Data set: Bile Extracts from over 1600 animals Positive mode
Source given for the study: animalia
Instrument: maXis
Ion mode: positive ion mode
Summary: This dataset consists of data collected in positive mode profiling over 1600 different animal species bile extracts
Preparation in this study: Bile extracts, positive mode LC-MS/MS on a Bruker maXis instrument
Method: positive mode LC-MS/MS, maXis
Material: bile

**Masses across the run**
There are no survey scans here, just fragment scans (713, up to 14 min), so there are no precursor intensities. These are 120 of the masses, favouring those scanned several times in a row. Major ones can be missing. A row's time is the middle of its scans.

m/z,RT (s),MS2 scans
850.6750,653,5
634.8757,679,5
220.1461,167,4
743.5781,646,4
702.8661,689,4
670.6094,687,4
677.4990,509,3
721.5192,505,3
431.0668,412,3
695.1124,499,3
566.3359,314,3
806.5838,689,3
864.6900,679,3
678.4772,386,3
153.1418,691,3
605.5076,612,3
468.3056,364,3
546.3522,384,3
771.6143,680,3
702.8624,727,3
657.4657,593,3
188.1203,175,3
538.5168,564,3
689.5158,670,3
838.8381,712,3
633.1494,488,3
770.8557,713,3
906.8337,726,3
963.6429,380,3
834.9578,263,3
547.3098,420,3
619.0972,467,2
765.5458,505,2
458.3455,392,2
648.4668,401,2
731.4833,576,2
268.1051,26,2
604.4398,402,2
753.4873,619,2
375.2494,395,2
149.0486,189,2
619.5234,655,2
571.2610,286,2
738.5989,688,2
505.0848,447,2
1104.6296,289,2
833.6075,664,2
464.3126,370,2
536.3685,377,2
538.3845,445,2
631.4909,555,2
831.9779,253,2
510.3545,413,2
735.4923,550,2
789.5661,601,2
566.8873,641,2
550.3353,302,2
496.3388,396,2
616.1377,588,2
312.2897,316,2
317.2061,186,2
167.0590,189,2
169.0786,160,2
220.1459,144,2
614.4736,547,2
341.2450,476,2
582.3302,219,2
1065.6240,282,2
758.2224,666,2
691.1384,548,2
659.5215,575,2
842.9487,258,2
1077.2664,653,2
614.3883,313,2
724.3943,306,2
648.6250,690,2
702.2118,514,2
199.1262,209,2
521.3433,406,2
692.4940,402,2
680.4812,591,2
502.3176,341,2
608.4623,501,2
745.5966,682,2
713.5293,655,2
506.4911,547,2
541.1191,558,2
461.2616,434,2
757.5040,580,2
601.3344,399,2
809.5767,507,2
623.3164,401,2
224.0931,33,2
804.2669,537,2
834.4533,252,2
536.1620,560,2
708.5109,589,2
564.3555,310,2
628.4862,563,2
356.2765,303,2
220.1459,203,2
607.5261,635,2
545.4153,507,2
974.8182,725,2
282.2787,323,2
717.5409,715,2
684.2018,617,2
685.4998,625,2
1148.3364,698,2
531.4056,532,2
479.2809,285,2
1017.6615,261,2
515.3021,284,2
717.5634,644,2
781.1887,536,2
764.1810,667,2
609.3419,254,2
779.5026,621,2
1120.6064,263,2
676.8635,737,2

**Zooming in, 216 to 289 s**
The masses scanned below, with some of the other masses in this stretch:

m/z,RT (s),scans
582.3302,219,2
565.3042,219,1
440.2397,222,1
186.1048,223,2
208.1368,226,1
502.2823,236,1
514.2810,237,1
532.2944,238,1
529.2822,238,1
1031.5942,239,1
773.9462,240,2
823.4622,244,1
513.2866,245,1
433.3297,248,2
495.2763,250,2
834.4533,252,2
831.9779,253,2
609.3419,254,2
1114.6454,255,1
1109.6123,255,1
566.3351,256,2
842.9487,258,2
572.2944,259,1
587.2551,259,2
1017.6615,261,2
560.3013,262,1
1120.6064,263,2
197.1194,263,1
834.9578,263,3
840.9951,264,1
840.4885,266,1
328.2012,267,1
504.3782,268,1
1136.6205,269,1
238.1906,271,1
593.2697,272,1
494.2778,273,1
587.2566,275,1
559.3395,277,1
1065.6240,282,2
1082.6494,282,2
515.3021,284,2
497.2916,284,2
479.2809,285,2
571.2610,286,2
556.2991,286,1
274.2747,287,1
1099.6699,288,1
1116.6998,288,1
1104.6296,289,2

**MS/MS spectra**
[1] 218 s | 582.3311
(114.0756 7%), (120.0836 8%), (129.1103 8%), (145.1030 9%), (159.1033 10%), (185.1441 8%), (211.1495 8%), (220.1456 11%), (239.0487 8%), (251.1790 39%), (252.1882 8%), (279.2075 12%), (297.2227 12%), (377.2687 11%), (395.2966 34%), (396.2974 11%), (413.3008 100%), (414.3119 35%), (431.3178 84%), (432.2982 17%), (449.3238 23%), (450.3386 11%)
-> Tentative composition C27H52NO10S+. This ion alone may not settle the call. Estimated probability 0.85.
Fragment ions: 450.3386 C23H48NO7+ loss of C4H4O3S | 449.3238 C24H49O5S+ loss of C3H3NO5 | 432.2982 C22H42NO7+ loss of C5H10O3S | 431.3178 C24H47O4S+ loss of C3H5NO6 | 377.2687 C20H41O4S+ | 279.2075 C21H27+ | 251.1790 C19H23+ | 145.1030 C8H17S+

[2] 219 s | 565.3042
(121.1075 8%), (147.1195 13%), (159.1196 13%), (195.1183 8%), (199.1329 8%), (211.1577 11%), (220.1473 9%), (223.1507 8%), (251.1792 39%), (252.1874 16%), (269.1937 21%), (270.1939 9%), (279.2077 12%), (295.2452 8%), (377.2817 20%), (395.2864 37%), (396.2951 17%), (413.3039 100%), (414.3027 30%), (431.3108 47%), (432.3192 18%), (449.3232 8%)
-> C27H49O10S+; most likely C27H48O10S as [M+H]+. No structure assigned. Estimated probability 0.87. Class: Steroids and steroid derivatives.
Fragment ions: 413.3039 C24H45O3S+ loss of C3H4O7 | 395.2864 C20H43O5S+ loss of C7H6O5 | 295.2452 C19H35S+ | 279.2077 C21H27+ | 269.1937 C16H29OS+ | 251.1792 C19H23+ | 223.1507 C14H23S+ | 199.1329 C11H19O3+ | 159.1196 C9H19S+ | 147.1195 C8H19S+

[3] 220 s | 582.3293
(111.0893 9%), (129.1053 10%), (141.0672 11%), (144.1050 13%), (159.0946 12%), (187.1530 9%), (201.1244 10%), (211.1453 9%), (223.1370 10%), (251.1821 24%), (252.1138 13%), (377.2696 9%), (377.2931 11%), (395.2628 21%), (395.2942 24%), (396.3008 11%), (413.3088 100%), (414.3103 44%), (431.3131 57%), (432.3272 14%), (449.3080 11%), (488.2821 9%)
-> Comes out with scan 2, and together they fit one molecule, C27H48O10S, as [M+H]+ there and [M+NH4]+ here. So this ion is probably C27H52NO10S+.
Fragment ions: 488.2821 C24H42NO9+ | 449.3080 C23H45O8+ loss of C4H7NO2S | 413.3088 C24H45O3S+ loss of C3H7NO7 | 395.2942 C24H43O2S+ loss of C3H9NO8 | 395.2628 C19H39O8+ loss of C8H13NO2S | 377.2931 C20H41O6+ | 377.2696 C20H41O4S+ | 223.1370 C10H23O3S+ | 187.1530 C11H23S+

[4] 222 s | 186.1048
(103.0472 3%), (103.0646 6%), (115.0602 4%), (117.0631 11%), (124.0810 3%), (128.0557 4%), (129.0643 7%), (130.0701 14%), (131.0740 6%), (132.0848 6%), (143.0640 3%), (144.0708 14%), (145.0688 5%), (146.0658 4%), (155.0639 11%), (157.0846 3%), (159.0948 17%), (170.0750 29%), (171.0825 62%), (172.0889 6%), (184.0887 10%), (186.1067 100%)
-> Precursor loses HCN to 159.0948, CH5N to 155.0639. Candidate ion formulas, none certain: C8H16N3S+, score 0.35.

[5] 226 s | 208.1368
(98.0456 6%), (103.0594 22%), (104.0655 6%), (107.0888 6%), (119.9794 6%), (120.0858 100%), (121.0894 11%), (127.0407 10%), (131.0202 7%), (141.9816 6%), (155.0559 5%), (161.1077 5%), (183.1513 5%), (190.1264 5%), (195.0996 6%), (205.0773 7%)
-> Candidate ion formulas, none certain: C9H22NO2S+, score 0.31.

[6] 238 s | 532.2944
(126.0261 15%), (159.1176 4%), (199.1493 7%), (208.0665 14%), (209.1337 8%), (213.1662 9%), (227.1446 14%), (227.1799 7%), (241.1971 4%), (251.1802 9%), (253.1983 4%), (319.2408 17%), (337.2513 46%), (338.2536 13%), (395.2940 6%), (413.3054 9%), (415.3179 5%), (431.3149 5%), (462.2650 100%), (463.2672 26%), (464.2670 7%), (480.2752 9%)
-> Tentative composition C26H46NO8S+.

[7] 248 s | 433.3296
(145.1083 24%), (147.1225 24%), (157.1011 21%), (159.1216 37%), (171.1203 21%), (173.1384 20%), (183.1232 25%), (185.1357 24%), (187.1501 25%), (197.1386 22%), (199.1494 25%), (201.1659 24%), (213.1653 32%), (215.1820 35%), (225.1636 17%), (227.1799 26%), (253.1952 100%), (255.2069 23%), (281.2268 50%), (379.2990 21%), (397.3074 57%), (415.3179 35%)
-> Composition C27H45O4+; not identified further. A better scan would help confirm this. Some main peaks are unassigned, so the spectrum may be mixed.

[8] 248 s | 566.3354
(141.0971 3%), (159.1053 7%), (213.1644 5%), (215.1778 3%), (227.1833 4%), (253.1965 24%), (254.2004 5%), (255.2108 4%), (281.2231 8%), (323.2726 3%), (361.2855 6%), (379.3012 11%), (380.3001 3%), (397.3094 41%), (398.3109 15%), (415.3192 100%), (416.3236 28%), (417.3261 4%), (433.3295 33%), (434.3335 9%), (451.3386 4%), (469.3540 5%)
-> [M+NH4]+ of C27H48O9S; a weak lead is 5beta-scymnol sulfate, CC(CCC(O)C(CO)COS(=O)(=O)O)C1CCC2C3C(O)CC4CC(O)CCC4(C)C3CC(O)C12C or something close to it. Estimated probability 0.51. Class: Steroids and steroid derivatives.
Fragment ions: 469.3540 C27H49O6+ loss of H3NO3S | 433.3295 C24H49O4S+ loss of C3H3NO5 | 415.3192 C24H47O3S+ loss of C3H5NO6 | 397.3094 C24H45O2S+ loss of C3H7NO7 | 281.2231 C21H29+ | 227.1833 C14H27S+
Ranked candidates for C27H48O9S [M+NH4]+: 5beta-scymnol sulfate, CC(CCC(O)C(CO)COS(=O)(=O)O)C1CCC2C3C(O)CC4CC(O)CCC4(C)C3CC(O)C12C, p=18% | something else, p=82%

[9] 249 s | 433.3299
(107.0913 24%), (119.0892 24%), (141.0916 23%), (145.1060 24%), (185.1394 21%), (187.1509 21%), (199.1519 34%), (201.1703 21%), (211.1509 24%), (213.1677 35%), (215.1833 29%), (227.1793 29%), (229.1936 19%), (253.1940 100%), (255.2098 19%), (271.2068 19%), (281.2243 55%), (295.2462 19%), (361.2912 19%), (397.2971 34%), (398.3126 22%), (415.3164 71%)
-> Composition C27H45O4+; not identified further. Some main peaks are unassigned, so the spectrum may be mixed.

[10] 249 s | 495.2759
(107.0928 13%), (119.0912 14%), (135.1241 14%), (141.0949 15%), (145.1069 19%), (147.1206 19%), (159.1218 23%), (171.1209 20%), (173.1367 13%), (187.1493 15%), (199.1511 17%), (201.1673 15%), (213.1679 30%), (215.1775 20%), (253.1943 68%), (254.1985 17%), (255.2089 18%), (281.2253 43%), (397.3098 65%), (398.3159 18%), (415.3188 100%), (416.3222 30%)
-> C27H43O6S+; most likely C27H46O8S as [M+H-2H2O]+. No structure assigned. Estimated probability 0.79. Class: Steroids and steroid derivatives.
Fragment ions: 415.3188 C27H43O3+ loss of SO3 | 397.3098 C27H41O2+ loss of H2O4S | 281.2253 C21H29+ | 255.2089 C19H27+ | 253.1943 C19H25+ | 215.1775 C16H23+ | 213.1679 C13H25S+ | 201.1673 C12H25S+ | 199.1511 C12H23S+ | 173.1367 C10H21S+ | 171.1209 C10H19S+ | 159.1218 C9H19S+ | 147.1206 C8H19S+
Ranked candidates for C27H46O8S [M+H-2H2O]+: CC(CCC1OCC1COS(=O)(=O)O)C1CCC2C3C(O)CC4CC(O)CCC4(C)C3CC(O)C12C (in silico), p=8% | CC(COS(=O)(=O)O)C(=O)CCC(C)C1CCC2C3C(O)CC4CC(O)CCC4(C)C3CC(O)C12C (in silico), p=3% | something else, p=89%

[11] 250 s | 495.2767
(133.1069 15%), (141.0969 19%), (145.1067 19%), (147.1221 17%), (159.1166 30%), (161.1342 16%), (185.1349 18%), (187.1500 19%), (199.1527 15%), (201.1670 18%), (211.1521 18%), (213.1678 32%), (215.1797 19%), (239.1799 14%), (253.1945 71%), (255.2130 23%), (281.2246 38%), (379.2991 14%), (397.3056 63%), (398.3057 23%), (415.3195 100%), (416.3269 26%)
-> C27H43O6S+; most likely C27H46O8S as [M+H-2H2O]+. No structure assigned. Estimated probability 0.79. Class: Steroids and steroid derivatives.
Fragment ions: 415.3195 C27H43O3+ loss of SO3 | 397.3056 C27H41O2+ loss of H2O4S | 379.2991 C24H43OS+ loss of C3O5 | 281.2246 C21H29+ | 253.1945 C19H25+ | 215.1797 C16H23+ | 213.1678 C13H25S+ | 211.1521 C13H23S+ | 201.1670 C12H25S+ | 199.1527 C12H23S+ | 185.1349 C11H21S+ | 161.1342 C9H21S+ | 159.1166 C12H15+
Ranked candidates for C27H46O8S [M+H-2H2O]+: CC(CCC1OCC1COS(=O)(=O)O)C1CCC2C3C(O)CC4CC(O)CCC4(C)C3CC(O)C12C (in silico), p=8% | CC(COS(=O)(=O)O)C(=O)CCC(C)C1CCC2C3C(O)CC4CC(O)CCC4(C)C3CC(O)C12C (in silico), p=3% | something else, p=89%

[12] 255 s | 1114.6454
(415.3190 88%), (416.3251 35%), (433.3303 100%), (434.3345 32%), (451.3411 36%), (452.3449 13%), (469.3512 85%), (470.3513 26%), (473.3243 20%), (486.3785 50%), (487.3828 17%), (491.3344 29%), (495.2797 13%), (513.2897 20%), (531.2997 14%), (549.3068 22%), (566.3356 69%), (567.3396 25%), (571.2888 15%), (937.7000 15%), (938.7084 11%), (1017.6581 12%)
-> Tentative composition C54H100NO18S2+. This ion alone may not settle the call. Estimated probability 0.71.
Fragment ions: 1017.6581 C54H97O15S+ loss of H3NO3S

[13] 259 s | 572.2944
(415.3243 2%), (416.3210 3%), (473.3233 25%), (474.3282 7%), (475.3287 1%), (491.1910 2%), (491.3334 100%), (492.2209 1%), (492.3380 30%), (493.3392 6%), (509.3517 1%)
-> Tentative composition C27H48NaO9S+. What was isolated is the M+1 isotope of that ion. Estimated probability 0.70.

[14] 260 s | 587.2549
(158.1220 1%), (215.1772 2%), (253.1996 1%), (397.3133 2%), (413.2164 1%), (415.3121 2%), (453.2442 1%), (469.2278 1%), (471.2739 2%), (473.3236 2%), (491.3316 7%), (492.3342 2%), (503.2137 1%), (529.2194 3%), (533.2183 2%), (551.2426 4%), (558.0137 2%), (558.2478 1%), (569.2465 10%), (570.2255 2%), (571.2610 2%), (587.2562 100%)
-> Precursor loses NH3 to 570.2255, H2O to 569.2465.

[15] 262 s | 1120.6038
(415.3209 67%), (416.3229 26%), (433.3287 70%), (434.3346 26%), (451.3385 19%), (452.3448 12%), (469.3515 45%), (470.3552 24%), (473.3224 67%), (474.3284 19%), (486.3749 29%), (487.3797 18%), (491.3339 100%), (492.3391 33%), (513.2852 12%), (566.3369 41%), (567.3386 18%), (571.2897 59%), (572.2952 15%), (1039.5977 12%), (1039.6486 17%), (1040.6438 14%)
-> Tentative composition C54H96NaO18S2+. What was isolated is the M+1 isotope of that ion. Estimated probability 0.71.

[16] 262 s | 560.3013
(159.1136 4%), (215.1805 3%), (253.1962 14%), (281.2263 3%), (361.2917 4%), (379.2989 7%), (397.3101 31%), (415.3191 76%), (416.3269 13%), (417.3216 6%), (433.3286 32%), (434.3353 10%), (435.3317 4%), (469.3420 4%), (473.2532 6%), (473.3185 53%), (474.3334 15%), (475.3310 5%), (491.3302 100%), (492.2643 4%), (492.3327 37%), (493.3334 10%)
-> Tentative composition C29H47NNaO6S+. This ion alone may not settle the call. Estimated probability 0.77.
Fragment ions: 491.3302 C29H47O6+ loss of NNaS | 473.3185 C27H46NaO5+ loss of C2HNOS

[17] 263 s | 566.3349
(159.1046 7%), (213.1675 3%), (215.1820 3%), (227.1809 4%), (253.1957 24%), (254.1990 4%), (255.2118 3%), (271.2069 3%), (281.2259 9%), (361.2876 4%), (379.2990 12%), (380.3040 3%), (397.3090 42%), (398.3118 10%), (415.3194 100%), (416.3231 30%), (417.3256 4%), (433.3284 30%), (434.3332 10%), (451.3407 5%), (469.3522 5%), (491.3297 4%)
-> [M+NH4]+ of C27H48O9S; a weak lead is 5beta-scymnol sulfate, CC(CCC(O)C(CO)COS(=O)(=O)O)C1CCC2C3C(O)CC4CC(O)CCC4(C)C3CC(O)C12C or something close to it. Estimated probability 0.51. Class: Steroids and steroid derivatives.
Fragment ions: 469.3522 C27H49O6+ loss of H3NO3S | 451.3407 C24H51O5S+ loss of C3HNO4 | 415.3194 C24H47O3S+ loss of C3H5NO6 | 397.3090 C24H45O2S+ loss of C3H7NO7 | 379.2990 C24H43OS+ loss of C3H9NO8 | 361.2876 C24H41S+ | 281.2259 C21H29+
Ranked candidates for C27H48O9S [M+NH4]+: 5beta-scymnol sulfate, CC(CCC(O)C(CO)COS(=O)(=O)O)C1CCC2C3C(O)CC4CC(O)CCC4(C)C3CC(O)C12C, p=18% | something else, p=82%

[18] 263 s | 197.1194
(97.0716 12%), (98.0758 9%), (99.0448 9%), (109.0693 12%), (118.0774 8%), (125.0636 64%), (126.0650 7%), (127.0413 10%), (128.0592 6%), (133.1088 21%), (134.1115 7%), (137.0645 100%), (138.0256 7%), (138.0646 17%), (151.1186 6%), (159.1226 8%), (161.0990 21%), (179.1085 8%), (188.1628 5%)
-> Composition C11H17O3+; not identified further. A better scan would help confirm this. Some main peaks are unassigned, so the spectrum may be mixed.

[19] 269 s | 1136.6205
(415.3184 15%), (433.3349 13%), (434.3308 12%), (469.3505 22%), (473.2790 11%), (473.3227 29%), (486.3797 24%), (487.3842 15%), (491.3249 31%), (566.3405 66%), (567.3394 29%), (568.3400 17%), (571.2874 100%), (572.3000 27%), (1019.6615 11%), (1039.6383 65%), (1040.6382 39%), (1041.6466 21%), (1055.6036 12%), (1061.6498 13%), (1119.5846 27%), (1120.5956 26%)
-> Tentative composition C58H99KNO14S2+. This ion alone may not settle the call.

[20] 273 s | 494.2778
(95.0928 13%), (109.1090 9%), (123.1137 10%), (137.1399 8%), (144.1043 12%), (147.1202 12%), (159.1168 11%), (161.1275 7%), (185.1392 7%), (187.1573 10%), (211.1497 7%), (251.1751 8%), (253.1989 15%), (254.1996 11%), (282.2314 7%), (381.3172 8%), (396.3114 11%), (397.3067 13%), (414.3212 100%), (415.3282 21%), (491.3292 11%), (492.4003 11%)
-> Precursor loses SO3 to 414.3212.

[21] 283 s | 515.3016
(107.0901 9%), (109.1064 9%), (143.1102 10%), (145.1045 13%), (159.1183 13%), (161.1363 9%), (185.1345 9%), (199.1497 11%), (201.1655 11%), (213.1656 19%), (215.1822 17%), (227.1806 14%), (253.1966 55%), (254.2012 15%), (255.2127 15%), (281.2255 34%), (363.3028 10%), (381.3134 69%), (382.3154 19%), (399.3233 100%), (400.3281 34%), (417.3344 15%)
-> Composition C27H47O7S+; not identified further.

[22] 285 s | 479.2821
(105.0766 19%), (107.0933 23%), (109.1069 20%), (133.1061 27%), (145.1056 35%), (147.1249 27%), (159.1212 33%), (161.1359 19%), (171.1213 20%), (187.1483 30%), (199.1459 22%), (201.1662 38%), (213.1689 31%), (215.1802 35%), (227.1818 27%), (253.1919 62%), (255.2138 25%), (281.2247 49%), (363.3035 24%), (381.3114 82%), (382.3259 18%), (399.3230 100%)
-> Tentative composition C27H43O5S+. This ion alone may not settle the call. Estimated probability 0.67.
Fragment ions: 399.3230 C27H43O2+ loss of SO3 | 381.3114 C27H41O+ loss of H2O4S | 363.3035 C24H43S+ loss of C3O5 | 281.2247 C21H29+ loss of C6H14O5S | 255.2138 C16H31S+ | 253.1919 C19H25+ | 227.1818 C14H27S+ | 213.1689 C13H25S+ | 201.1662 C12H25S+ | 199.1459 C15H19+ | 187.1483 C14H19+ | 171.1213 C10H19S+ | 161.1359 C9H21S+ | 159.1212 C9H19S+ | 145.1056 C8H17S+ | 133.1061 C7H17S+

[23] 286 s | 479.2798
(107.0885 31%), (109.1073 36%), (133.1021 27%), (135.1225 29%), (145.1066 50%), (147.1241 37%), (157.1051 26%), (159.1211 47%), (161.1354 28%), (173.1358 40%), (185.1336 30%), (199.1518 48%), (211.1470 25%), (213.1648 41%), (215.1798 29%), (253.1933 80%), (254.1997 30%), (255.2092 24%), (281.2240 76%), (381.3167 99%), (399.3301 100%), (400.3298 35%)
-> Tentative composition C27H43O5S+. Estimated probability 0.85. Class: Steroids and steroid derivatives. A better scan would help confirm this.
Fragment ions: 381.3167 C27H41O+ loss of H2O4S | 281.2240 C21H29+ loss of C6H14O5S | 255.2092 C19H27+ | 253.1933 C19H25+ | 215.1798 C16H23+ | 211.1470 C16H19+ | 199.1518 C12H23S+ | 173.1358 C10H21S+ | 161.1354 C9H21S+ | 159.1211 C9H19S+ | 157.1051 C9H17S+ | 133.1021 C10H13+

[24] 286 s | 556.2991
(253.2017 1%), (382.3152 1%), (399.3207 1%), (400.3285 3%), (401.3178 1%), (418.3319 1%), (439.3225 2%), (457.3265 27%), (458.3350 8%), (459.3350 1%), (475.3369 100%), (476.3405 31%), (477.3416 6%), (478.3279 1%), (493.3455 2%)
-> [M+Na]+ of C27H48O8S; a weak lead is CC(CCCC(C)(O)COS(=O)(=O)O)C1CCC2C3C(O)CC4CC(O)CCC4(C)C3CC(O)C12C or something close to it. Estimated probability 0.67. Class: Steroids and steroid derivatives. What was isolated is the M+1 isotope of that ion.

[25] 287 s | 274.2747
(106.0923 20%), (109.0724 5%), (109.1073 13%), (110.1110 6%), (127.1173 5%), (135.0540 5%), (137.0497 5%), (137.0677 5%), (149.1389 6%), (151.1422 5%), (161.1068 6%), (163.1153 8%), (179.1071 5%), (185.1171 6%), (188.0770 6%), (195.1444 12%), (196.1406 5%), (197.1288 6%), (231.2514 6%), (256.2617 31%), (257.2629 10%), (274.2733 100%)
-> Tentative composition C16H36NO2+.

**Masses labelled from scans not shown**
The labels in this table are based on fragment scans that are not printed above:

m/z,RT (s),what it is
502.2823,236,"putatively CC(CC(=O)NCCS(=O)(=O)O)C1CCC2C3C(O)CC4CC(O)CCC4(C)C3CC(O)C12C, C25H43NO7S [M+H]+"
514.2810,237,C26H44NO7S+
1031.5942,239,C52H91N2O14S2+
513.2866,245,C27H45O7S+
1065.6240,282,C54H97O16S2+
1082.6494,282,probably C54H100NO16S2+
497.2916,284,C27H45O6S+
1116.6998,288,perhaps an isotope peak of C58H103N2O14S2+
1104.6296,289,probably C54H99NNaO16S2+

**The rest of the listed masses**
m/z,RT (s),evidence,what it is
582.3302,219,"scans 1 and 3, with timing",probably [M+NH4]+ of the molecule that gives 565.3042 (C27H48O10S)
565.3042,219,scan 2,probably C27H48O10S [M+H]+
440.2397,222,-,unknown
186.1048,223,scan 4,unknown
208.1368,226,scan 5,unknown
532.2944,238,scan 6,tentatively C26H46NO8S+
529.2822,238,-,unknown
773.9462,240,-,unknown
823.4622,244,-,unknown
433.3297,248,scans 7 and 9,probably C27H45O4+ (the spectrum may be mixed)
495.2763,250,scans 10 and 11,probably C27H46O8S [M+H-2H2O]+
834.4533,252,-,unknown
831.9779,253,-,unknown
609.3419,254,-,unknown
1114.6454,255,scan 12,tentatively C54H100NO18S2+
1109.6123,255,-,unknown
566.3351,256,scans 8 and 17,"tentatively 5beta-scymnol sulfate or an isomer, C27H48O9S [M+NH4]+"
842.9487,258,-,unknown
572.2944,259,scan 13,perhaps an isotope peak of C27H48NaO9S+
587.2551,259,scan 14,unknown
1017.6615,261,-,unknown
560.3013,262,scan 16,tentatively C29H47NNaO6S+
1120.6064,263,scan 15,perhaps an isotope peak of C54H96NaO18S2+
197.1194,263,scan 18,probably C11H17O3+ (the spectrum may be mixed)
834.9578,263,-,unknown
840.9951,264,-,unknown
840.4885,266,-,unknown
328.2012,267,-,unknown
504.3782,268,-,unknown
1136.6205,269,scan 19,tentatively C58H99KNO14S2+
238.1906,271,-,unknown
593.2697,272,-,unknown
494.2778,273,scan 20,unknown
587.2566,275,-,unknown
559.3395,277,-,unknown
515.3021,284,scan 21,probably C27H47O7S+
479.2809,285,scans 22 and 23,tentatively C27H43O5S+
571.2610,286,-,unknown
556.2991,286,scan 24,perhaps an isotope peak of C27H48NaO8S+
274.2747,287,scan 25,tentatively C16H36NO2+
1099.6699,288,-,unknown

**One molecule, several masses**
- At 219 s, 2 masses probably come from one molecule, C27H48O10S: 565.3042 [M+H]+ and 582.3302 [M+NH4]+.